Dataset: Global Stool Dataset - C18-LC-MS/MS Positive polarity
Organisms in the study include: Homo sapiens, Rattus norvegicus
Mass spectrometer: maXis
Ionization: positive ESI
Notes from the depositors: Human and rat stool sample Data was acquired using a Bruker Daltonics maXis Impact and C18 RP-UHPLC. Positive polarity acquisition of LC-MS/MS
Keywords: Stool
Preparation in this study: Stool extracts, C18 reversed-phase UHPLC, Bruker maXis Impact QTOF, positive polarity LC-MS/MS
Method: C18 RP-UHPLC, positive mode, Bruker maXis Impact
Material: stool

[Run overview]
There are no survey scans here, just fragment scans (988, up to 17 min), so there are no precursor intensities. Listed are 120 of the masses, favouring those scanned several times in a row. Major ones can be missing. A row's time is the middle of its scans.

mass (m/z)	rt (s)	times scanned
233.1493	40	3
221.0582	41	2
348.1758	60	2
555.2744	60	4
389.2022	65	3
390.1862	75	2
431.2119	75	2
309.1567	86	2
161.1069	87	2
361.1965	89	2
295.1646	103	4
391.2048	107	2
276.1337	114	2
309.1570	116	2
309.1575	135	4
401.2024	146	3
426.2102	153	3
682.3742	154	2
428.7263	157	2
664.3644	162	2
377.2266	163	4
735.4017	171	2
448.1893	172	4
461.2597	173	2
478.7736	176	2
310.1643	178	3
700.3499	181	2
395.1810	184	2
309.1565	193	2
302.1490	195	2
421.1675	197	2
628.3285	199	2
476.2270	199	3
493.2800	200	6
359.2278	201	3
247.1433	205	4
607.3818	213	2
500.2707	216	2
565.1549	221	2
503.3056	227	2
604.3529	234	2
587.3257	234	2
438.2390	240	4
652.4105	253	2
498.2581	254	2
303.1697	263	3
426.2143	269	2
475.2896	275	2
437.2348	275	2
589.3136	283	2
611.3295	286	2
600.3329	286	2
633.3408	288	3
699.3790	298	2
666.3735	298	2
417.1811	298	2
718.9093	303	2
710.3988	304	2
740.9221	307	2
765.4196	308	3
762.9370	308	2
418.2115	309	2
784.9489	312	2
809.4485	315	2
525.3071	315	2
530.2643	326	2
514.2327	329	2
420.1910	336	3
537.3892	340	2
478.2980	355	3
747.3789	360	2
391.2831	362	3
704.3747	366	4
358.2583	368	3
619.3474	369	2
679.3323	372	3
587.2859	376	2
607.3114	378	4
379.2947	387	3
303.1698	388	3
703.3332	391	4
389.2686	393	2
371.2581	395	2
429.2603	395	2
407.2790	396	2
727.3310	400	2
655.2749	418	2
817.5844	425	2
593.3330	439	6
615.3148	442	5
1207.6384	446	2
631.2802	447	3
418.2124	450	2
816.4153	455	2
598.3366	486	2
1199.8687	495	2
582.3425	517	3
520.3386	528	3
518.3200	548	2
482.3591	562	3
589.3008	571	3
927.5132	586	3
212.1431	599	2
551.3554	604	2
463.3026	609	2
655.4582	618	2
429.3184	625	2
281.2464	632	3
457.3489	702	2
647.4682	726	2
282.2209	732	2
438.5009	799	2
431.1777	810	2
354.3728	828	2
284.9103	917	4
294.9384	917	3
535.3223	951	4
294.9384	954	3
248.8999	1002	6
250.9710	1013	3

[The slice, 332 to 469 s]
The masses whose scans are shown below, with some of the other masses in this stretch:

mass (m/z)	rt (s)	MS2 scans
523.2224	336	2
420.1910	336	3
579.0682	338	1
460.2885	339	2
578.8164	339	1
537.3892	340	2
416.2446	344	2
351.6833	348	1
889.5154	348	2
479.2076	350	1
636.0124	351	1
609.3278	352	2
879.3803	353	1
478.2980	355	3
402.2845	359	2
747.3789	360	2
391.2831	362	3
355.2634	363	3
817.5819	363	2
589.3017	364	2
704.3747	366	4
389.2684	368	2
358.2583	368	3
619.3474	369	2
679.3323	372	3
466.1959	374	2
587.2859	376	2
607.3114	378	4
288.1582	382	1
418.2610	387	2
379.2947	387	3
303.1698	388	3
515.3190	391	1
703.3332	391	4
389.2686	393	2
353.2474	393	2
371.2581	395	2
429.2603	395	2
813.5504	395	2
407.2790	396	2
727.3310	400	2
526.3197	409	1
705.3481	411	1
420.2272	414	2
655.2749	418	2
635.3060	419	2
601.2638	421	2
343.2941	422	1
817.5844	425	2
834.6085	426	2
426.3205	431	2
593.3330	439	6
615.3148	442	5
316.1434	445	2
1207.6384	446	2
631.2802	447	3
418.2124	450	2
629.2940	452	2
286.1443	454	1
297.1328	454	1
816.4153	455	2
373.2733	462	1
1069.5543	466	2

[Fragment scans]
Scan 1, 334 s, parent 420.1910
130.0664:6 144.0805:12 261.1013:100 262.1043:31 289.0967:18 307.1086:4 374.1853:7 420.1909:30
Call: C24H26N3O4+; most likely C24H25N3O4 as [M+H]+. No structure assigned. Estimated probability 0.93.
Annotated peaks:
144.0805: C10H10N+
261.1013: C17H13N2O+
289.0967: C18H13N2O2+
374.1853: C23H24N3O2+ loss of CH2O2
420.1909: precursor

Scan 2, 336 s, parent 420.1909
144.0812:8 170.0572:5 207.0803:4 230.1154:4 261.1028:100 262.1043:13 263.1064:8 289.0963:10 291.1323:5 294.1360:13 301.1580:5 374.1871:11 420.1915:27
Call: C24H26N3O4+; most likely C24H25N3O4 as [M+H]+. No structure assigned. A better scan would help confirm this. Estimated probability 0.86.
Annotated peaks:
144.0812: C10H10N+
207.0803: C15H11O+
230.1154: C14H16NO2+
261.1028: C17H13N2O+
289.0963: C18H13N2O2+
291.1323: C15H19N2O4+
294.1360: C18H18N2O2+•
301.1580: C22H21O+
374.1871: C23H24N3O2+ loss of CH2O2
420.1915: precursor

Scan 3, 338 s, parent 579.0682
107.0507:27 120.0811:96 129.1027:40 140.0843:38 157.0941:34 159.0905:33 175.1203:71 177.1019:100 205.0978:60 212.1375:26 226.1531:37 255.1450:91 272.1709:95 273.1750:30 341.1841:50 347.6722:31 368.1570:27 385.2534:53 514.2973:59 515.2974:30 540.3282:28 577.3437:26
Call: Small ions: 159.0905 C10H11N2+, 129.1027 C6H13N2O+, 120.0811 C8H10N+. No formula scored well. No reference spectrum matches.

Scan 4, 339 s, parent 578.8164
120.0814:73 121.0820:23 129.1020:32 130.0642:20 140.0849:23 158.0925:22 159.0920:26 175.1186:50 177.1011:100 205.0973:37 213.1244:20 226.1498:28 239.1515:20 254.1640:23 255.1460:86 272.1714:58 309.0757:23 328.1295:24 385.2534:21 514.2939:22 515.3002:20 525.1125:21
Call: Small ions: 130.0642 C9H8N+, 129.1020 C6H13N2O+. No formula scored well. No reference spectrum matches.

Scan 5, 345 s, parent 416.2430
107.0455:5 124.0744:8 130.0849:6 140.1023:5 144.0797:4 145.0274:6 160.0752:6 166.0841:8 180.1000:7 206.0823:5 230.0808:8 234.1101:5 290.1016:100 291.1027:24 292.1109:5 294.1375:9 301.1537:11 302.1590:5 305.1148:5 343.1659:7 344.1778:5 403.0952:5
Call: Ion formula probably C24H34NO5+. Estimated probability 0.52.
Annotated peaks:
124.0744: C7H10NO+
130.0849: C6H12NO2+
144.0797: C10H10N+
145.0274: C9H5O2+
160.0752: C10H10NO+
230.0808: C13H12NO3+
290.1016: C15H16NO5+

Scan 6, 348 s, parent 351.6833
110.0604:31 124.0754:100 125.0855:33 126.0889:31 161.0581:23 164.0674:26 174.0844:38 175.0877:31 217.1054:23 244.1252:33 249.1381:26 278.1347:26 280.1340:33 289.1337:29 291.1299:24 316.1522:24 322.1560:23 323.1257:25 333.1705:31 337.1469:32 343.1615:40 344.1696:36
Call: Small ions: 124.0754 C7H10NO+, 110.0604 C6H8NO+. No formula scored well. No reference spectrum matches.

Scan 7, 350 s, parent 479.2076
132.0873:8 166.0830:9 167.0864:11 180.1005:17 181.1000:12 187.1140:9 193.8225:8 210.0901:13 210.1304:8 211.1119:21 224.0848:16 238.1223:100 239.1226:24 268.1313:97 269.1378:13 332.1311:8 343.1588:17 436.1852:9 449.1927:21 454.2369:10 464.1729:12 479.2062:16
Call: C28H32ClN2O3+; most likely C28H31ClN2O3 as [M+H]+. No structure assigned. Estimated probability 0.88. Class: Benzene and substituted derivatives. A better scan would help confirm this.
Annotated peaks:
180.1005: C10H14NO2+
181.1000: C14H13+
210.0901: C14H12NO+
211.1119: C15H15O+
238.1223: C16H16NO+
268.1313: C17H18NO2+
479.2062: precursor

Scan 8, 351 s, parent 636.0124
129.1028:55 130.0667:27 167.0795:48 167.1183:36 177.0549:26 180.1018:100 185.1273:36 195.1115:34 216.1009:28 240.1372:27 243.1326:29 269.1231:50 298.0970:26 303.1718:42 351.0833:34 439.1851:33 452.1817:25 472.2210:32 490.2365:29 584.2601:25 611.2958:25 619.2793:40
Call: Small ions: 167.1183 C9H15N2O+. No formula scored well. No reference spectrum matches.

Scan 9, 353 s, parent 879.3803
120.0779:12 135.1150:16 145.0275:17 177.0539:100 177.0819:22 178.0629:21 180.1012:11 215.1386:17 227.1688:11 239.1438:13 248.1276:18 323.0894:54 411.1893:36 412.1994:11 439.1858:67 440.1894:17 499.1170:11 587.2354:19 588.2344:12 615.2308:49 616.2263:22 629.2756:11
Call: Ion formula probably C48H55N4O12+. A better scan would help confirm this. Estimated probability 0.72.
Annotated peaks:
145.0275: C9H5O2+
177.0539: C10H9O3+
180.1012: C10H14NO2+
215.1386: C10H19N2O3+
248.1276: C14H18NO3+
323.0894: C19H15O5+
411.1893: C23H27N2O5+
412.1994: C26H26N3O2+
439.1858: C24H27N2O6+
499.1170: C32H19O6+
616.2263: C33H34N3O9+

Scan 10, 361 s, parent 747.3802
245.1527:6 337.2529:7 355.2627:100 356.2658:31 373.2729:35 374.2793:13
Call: The ion is C36H59O16+. Estimated probability 1.00. Class: Steroids and steroid derivatives.
Annotated peaks:
245.1527: C16H21O2+
337.2529: C24H33O+
355.2627: C24H35O2+
373.2729: C24H37O3+
374.2793: C24H38O3+•

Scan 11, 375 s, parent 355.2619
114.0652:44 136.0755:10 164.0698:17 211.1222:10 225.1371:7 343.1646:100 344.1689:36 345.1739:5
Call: The ion is C24H35O2+. A better scan would help confirm this. Some main peaks are unassigned, so the spectrum may be mixed.

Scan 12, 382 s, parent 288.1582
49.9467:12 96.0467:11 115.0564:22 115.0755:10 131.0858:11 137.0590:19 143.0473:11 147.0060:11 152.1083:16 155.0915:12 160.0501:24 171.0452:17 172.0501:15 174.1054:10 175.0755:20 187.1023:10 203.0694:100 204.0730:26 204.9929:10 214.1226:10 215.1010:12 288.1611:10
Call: Ion formula probably C17H22NO3+.

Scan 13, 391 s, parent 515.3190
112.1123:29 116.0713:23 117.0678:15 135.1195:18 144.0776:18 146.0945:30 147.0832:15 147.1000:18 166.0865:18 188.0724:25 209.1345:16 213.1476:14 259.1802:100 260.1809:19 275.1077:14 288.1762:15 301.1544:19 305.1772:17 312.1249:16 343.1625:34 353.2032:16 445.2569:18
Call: Small ions: 166.0865 C9H12NO2+, 112.1123 C7H14N+. No formula scored well. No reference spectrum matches.

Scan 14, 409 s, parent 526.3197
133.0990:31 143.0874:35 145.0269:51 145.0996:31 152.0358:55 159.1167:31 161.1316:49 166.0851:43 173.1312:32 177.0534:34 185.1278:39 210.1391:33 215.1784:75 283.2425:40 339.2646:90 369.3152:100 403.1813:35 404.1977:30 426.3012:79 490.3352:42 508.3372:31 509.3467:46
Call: Ion formula probably C28H48NO6S+.

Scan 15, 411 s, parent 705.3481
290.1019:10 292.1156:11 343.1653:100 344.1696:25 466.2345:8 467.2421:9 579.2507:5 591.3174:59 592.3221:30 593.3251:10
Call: Ion formula probably C38H49N4O9+. This ion alone may not settle the call. Estimated probability 0.69.
Annotated peaks:
290.1019: C15H16NO5+
343.1653: C19H23N2O4+
591.3174: C33H43N4O6+

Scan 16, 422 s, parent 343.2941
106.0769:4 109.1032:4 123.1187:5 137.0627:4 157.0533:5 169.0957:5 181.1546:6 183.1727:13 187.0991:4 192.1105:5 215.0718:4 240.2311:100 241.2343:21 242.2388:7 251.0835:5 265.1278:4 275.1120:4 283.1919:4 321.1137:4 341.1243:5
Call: Ion formula probably C19H39N2O3+. Estimated probability 0.88. Class: Carboxylic acids and derivatives.
Annotated peaks:
169.0957: C8H13N2O2+
183.1727: C12H23O+
240.2311: C15H30NO+

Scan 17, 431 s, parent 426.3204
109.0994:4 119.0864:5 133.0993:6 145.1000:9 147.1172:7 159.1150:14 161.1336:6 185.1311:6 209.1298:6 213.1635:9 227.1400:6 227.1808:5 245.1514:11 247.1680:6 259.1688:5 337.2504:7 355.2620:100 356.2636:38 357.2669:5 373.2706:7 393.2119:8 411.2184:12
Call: [M+NH4]+ of C24H40O5: cholic acid, CC(CCC(=O)O)C1CCC2C3C(O)CC4CC(O)CCC4(C)C3CC(O)C12C, or an isomer much like it. Estimated probability 0.98. Class: Steroids and steroid derivatives.
Annotated peaks:
145.1000: C11H13+
147.1172: C11H15+
185.1311: C14H17+
213.1635: C16H21+
337.2504: C24H33O+
355.2620: C24H35O2+
373.2706: C24H37O3+ loss of 2 H2O + NH3
Candidates for C24H40O5 [M+NH4]+, with the chance of each:
cholic acid, CC(CCC(=O)O)C1CCC2C3C(O)CC4CC(O)CCC4(C)C3CC(O)C12C, p=42%
CC(CCC(=O)O)C1C(O)CC2C3C(O)CC4CCCCC4(C)C3CC(O)C21C, p=6%
CC(CCC(=O)O)C1CC(O)C2C3CCC4CC(O)CCC4(C)C3C(O)CC12C, p=6%
avicholic acid, CC(CCC(=O)O)C1C(O)CC2C3C(O)CC4CC(O)CCC4(C)C3CCC21C, p=5%
CC(CCC(=O)O)C1CCC2C3C(O)CC4CC(O)CCC4(C)C3C(O)CC12C, p=3%
not listed, p=38%

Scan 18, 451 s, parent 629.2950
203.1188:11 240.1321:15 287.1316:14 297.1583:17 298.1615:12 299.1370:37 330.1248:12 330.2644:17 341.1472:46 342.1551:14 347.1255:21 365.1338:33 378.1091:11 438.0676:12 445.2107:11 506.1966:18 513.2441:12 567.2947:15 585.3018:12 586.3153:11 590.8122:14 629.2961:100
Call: Ion formula probably C35H41N4O7+. A better scan would help confirm this. Estimated probability 0.79.
Annotated peaks:
240.1321: C11H18N3O3+
297.1583: C18H21N2O2+
298.1615: C10H24N3O7+
299.1370: C17H19N2O3+
330.1248: C25H16N+
341.1472: C19H21N2O4+
342.1551: C16H24NO7+
347.1255: C22H19O4+
365.1338: C17H21N2O7+
445.2107: C27H29N2O4+
506.1966: C32H28NO5+
513.2441: C27H35N3O7+•
567.2947: C34H39N4O4+ loss of CH2O3
585.3018: C34H41N4O5+ loss of CO2
629.2961: precursor

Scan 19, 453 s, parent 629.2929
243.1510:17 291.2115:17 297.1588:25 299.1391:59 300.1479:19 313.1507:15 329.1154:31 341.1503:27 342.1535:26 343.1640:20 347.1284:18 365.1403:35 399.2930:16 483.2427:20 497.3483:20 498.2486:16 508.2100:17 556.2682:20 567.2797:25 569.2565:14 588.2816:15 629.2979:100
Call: Ion formula probably C35H41N4O7+. A better scan would help confirm this. Estimated probability 0.67.
Annotated peaks:
297.1588: C18H21N2O2+
299.1391: C17H19N2O3+
300.1479: C20H18N3+
329.1154: C22H17O3+
342.1535: C16H24NO7+
343.1640: C19H23N2O4+
399.2930: C29H37N+•
483.2427: C34H31N2O+
498.2486: C28H36NO7+
508.2100: C32H30NO5+
556.2682: C34H38NO6+ loss of CH3N3O
588.2816: C34H40N2O7+•
629.2979: precursor

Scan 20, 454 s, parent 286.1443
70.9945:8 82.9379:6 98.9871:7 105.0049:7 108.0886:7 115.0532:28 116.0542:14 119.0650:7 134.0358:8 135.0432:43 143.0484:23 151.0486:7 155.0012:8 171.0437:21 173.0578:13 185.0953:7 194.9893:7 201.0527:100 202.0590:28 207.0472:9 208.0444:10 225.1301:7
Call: The ion is C17H20NO3+. Estimated probability 1.00. Class: Benzodioxoles.
Annotated peaks:
115.0532: C9H7+
135.0432: C8H7O2+
143.0484: C10H7O+
171.0437: C11H7O2+
185.0953: C13H13O+
201.0527: C12H9O3+ loss of C5H11N

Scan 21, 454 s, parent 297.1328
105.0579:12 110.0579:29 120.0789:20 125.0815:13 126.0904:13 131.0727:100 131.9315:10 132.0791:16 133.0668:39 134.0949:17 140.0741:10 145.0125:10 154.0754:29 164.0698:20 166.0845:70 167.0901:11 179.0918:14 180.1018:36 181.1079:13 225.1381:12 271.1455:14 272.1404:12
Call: Small ions: 125.0815 C5H9N4+. No formula scored well. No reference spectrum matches.

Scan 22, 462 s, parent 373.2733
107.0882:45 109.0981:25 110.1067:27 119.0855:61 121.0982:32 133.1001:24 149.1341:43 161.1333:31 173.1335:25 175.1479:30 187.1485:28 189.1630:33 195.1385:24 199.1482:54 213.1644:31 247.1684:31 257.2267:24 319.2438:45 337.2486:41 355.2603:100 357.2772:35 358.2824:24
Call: The ion is C24H37O3+.

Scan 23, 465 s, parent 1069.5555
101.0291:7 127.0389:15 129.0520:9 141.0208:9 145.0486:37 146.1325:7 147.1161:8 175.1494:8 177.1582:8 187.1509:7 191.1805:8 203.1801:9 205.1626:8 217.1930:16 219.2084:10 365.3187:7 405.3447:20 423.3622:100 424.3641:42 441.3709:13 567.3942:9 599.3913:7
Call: Tentatively Soyasaponin bg, CC1=C(O)C(=O)CC(OC2CC(C)(C)CC3C4=CCC5C6(C)CCC(OC7OC(C(=O)O)C(O)C(O)C7OC7OC(CO)C(O)C(O)C7OC7OC(C)C(O)C(O)C7O)C(C)(CO)C6CCC5(C)C4(C)CCC23C)O1 or a related isomer (C54H84O21, [M+H]+). A better scan would help confirm this. Estimated probability 0.69.
Annotated peaks:
127.0389: C6H7O3+
145.0486: C6H9O4+
147.1161: C11H15+
217.1930: C16H25+
365.3187: C27H41+
423.3622: C30H47O+
441.3709: C30H49O2+
599.3913: C36H55O7+
Candidates for C54H84O21 [M+H]+, with the chance of each:
Soyasaponin bg, CC1=C(O)C(=O)CC(OC2CC(C)(C)CC3C4=CCC5C6(C)CCC(OC7OC(C(=O)O)C(O)C(O)C7OC7OC(CO)C(O)C(O)C7OC7OC(C)C(O)C(O)C7O)C(C)(CO)C6CCC5(C)C4(C)CCC23C)O1, p=32%
not listed, p=68%

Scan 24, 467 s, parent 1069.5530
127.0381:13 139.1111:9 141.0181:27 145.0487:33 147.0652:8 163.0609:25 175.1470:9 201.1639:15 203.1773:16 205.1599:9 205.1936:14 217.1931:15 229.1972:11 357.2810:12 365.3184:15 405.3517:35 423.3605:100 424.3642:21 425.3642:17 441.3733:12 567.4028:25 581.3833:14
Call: Tentatively Soyasaponin bg, CC1=C(O)C(=O)CC(OC2CC(C)(C)CC3C4=CCC5C6(C)CCC(OC7OC(C(=O)O)C(O)C(O)C7OC7OC(CO)C(O)C(O)C7OC7OC(C)C(O)C(O)C7O)C(C)(CO)C6CCC5(C)C4(C)CCC23C)O1 or a related isomer (C54H84O21, [M+H]+). Estimated probability 0.68.
Annotated peaks:
127.0381: C6H7O3+
139.1111: C9H15O+
141.0181: C6H5O4+
145.0487: C6H9O4+
147.0652: C6H11O4+
175.1470: C13H19+
201.1639: C15H21+
205.1936: C15H25+
217.1931: C16H25+
365.3184: C27H41+
405.3517: C30H45+
423.3605: C30H47O+
441.3733: C30H49O2+

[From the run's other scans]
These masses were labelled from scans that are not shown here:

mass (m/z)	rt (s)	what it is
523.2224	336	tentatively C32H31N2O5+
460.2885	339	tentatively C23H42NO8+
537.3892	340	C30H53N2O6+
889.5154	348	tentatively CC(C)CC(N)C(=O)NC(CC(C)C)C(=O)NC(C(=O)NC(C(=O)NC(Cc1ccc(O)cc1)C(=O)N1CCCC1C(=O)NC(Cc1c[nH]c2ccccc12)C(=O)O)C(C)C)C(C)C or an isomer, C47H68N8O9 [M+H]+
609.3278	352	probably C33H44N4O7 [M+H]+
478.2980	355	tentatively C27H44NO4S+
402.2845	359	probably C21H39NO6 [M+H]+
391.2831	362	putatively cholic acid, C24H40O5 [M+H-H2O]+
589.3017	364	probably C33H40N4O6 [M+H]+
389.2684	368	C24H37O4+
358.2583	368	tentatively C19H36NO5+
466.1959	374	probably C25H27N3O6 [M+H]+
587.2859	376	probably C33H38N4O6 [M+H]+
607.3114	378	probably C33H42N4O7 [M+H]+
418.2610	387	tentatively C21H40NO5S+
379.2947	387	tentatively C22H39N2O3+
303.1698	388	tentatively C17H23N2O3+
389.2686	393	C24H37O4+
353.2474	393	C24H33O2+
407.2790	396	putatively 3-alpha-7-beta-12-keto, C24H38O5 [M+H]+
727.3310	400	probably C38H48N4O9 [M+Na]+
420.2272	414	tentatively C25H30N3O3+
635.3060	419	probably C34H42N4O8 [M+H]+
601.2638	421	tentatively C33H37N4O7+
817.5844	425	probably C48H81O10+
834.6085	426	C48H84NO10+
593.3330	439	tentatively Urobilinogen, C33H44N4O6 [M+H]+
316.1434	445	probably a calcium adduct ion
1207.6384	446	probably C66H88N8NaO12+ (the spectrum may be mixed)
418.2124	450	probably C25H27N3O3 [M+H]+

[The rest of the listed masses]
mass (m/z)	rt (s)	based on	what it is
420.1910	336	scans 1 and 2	probably C24H25N3O4 [M+H]+
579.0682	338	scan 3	unknown
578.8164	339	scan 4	unknown
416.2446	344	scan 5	tentatively C24H34NO5+
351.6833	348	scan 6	unknown
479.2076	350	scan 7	probably C28H31ClN2O3 [M+H]+
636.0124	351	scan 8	unknown
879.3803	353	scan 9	tentatively C48H55N4O12+
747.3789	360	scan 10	C36H59O16+
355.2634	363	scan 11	probably C24H35O2+ (the spectrum may be mixed)
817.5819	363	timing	probably [2M+H]+ of the molecule that gives 391.2831 (putatively cholic acid)
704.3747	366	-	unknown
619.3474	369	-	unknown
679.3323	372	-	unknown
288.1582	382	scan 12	tentatively C17H22NO3+
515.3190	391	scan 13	unknown
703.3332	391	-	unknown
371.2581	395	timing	probably [M+H-2H2O]+ of the molecule that gives 407.2790 (putatively 3-alpha-7-beta-12-keto)
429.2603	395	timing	probably [M+Na]+ of the molecule that gives 407.2790 (putatively 3-alpha-7-beta-12-keto)
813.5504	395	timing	probably [2M+H]+ of the molecule that gives 407.2790 (putatively 3-alpha-7-beta-12-keto)
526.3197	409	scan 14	tentatively C28H48NO6S+
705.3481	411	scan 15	tentatively C38H49N4O9+
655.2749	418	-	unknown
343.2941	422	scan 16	tentatively C19H39N2O3+
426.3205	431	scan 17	cholic acid or an isomer, C24H40O5 [M+NH4]+
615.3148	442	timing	probably [M+Na]+ of the molecule that gives 593.3330 (tentatively Urobilinogen)
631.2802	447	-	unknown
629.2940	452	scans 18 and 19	tentatively C35H41N4O7+
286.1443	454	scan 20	C17H20NO3+
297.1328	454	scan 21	unknown
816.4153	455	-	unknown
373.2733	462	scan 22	probably C24H37O3+
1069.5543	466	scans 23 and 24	tentatively Soyasaponin bg or an isomer, C54H84O21 [M+H]+

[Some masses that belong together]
- At 362 s, 2 masses probably come from one molecule, putatively cholic acid (C24H40O5): 391.2831 [M+H-H2O]+ and 817.5819 [2M+H]+.
- At 396 s, 4 masses probably come from one molecule, putatively 3-alpha-7-beta-12-keto (C24H38O5): 407.2790 [M+H]+, 429.2603 [M+Na]+, 371.2581 [M+H-2H2O]+ and 813.5504 [2M+H]+.
- At 439 s, 2 masses probably come from one molecule, tentatively Urobilinogen (C33H44N4O6): 593.3330 [M+H]+ and 615.3148 [M+Na]+.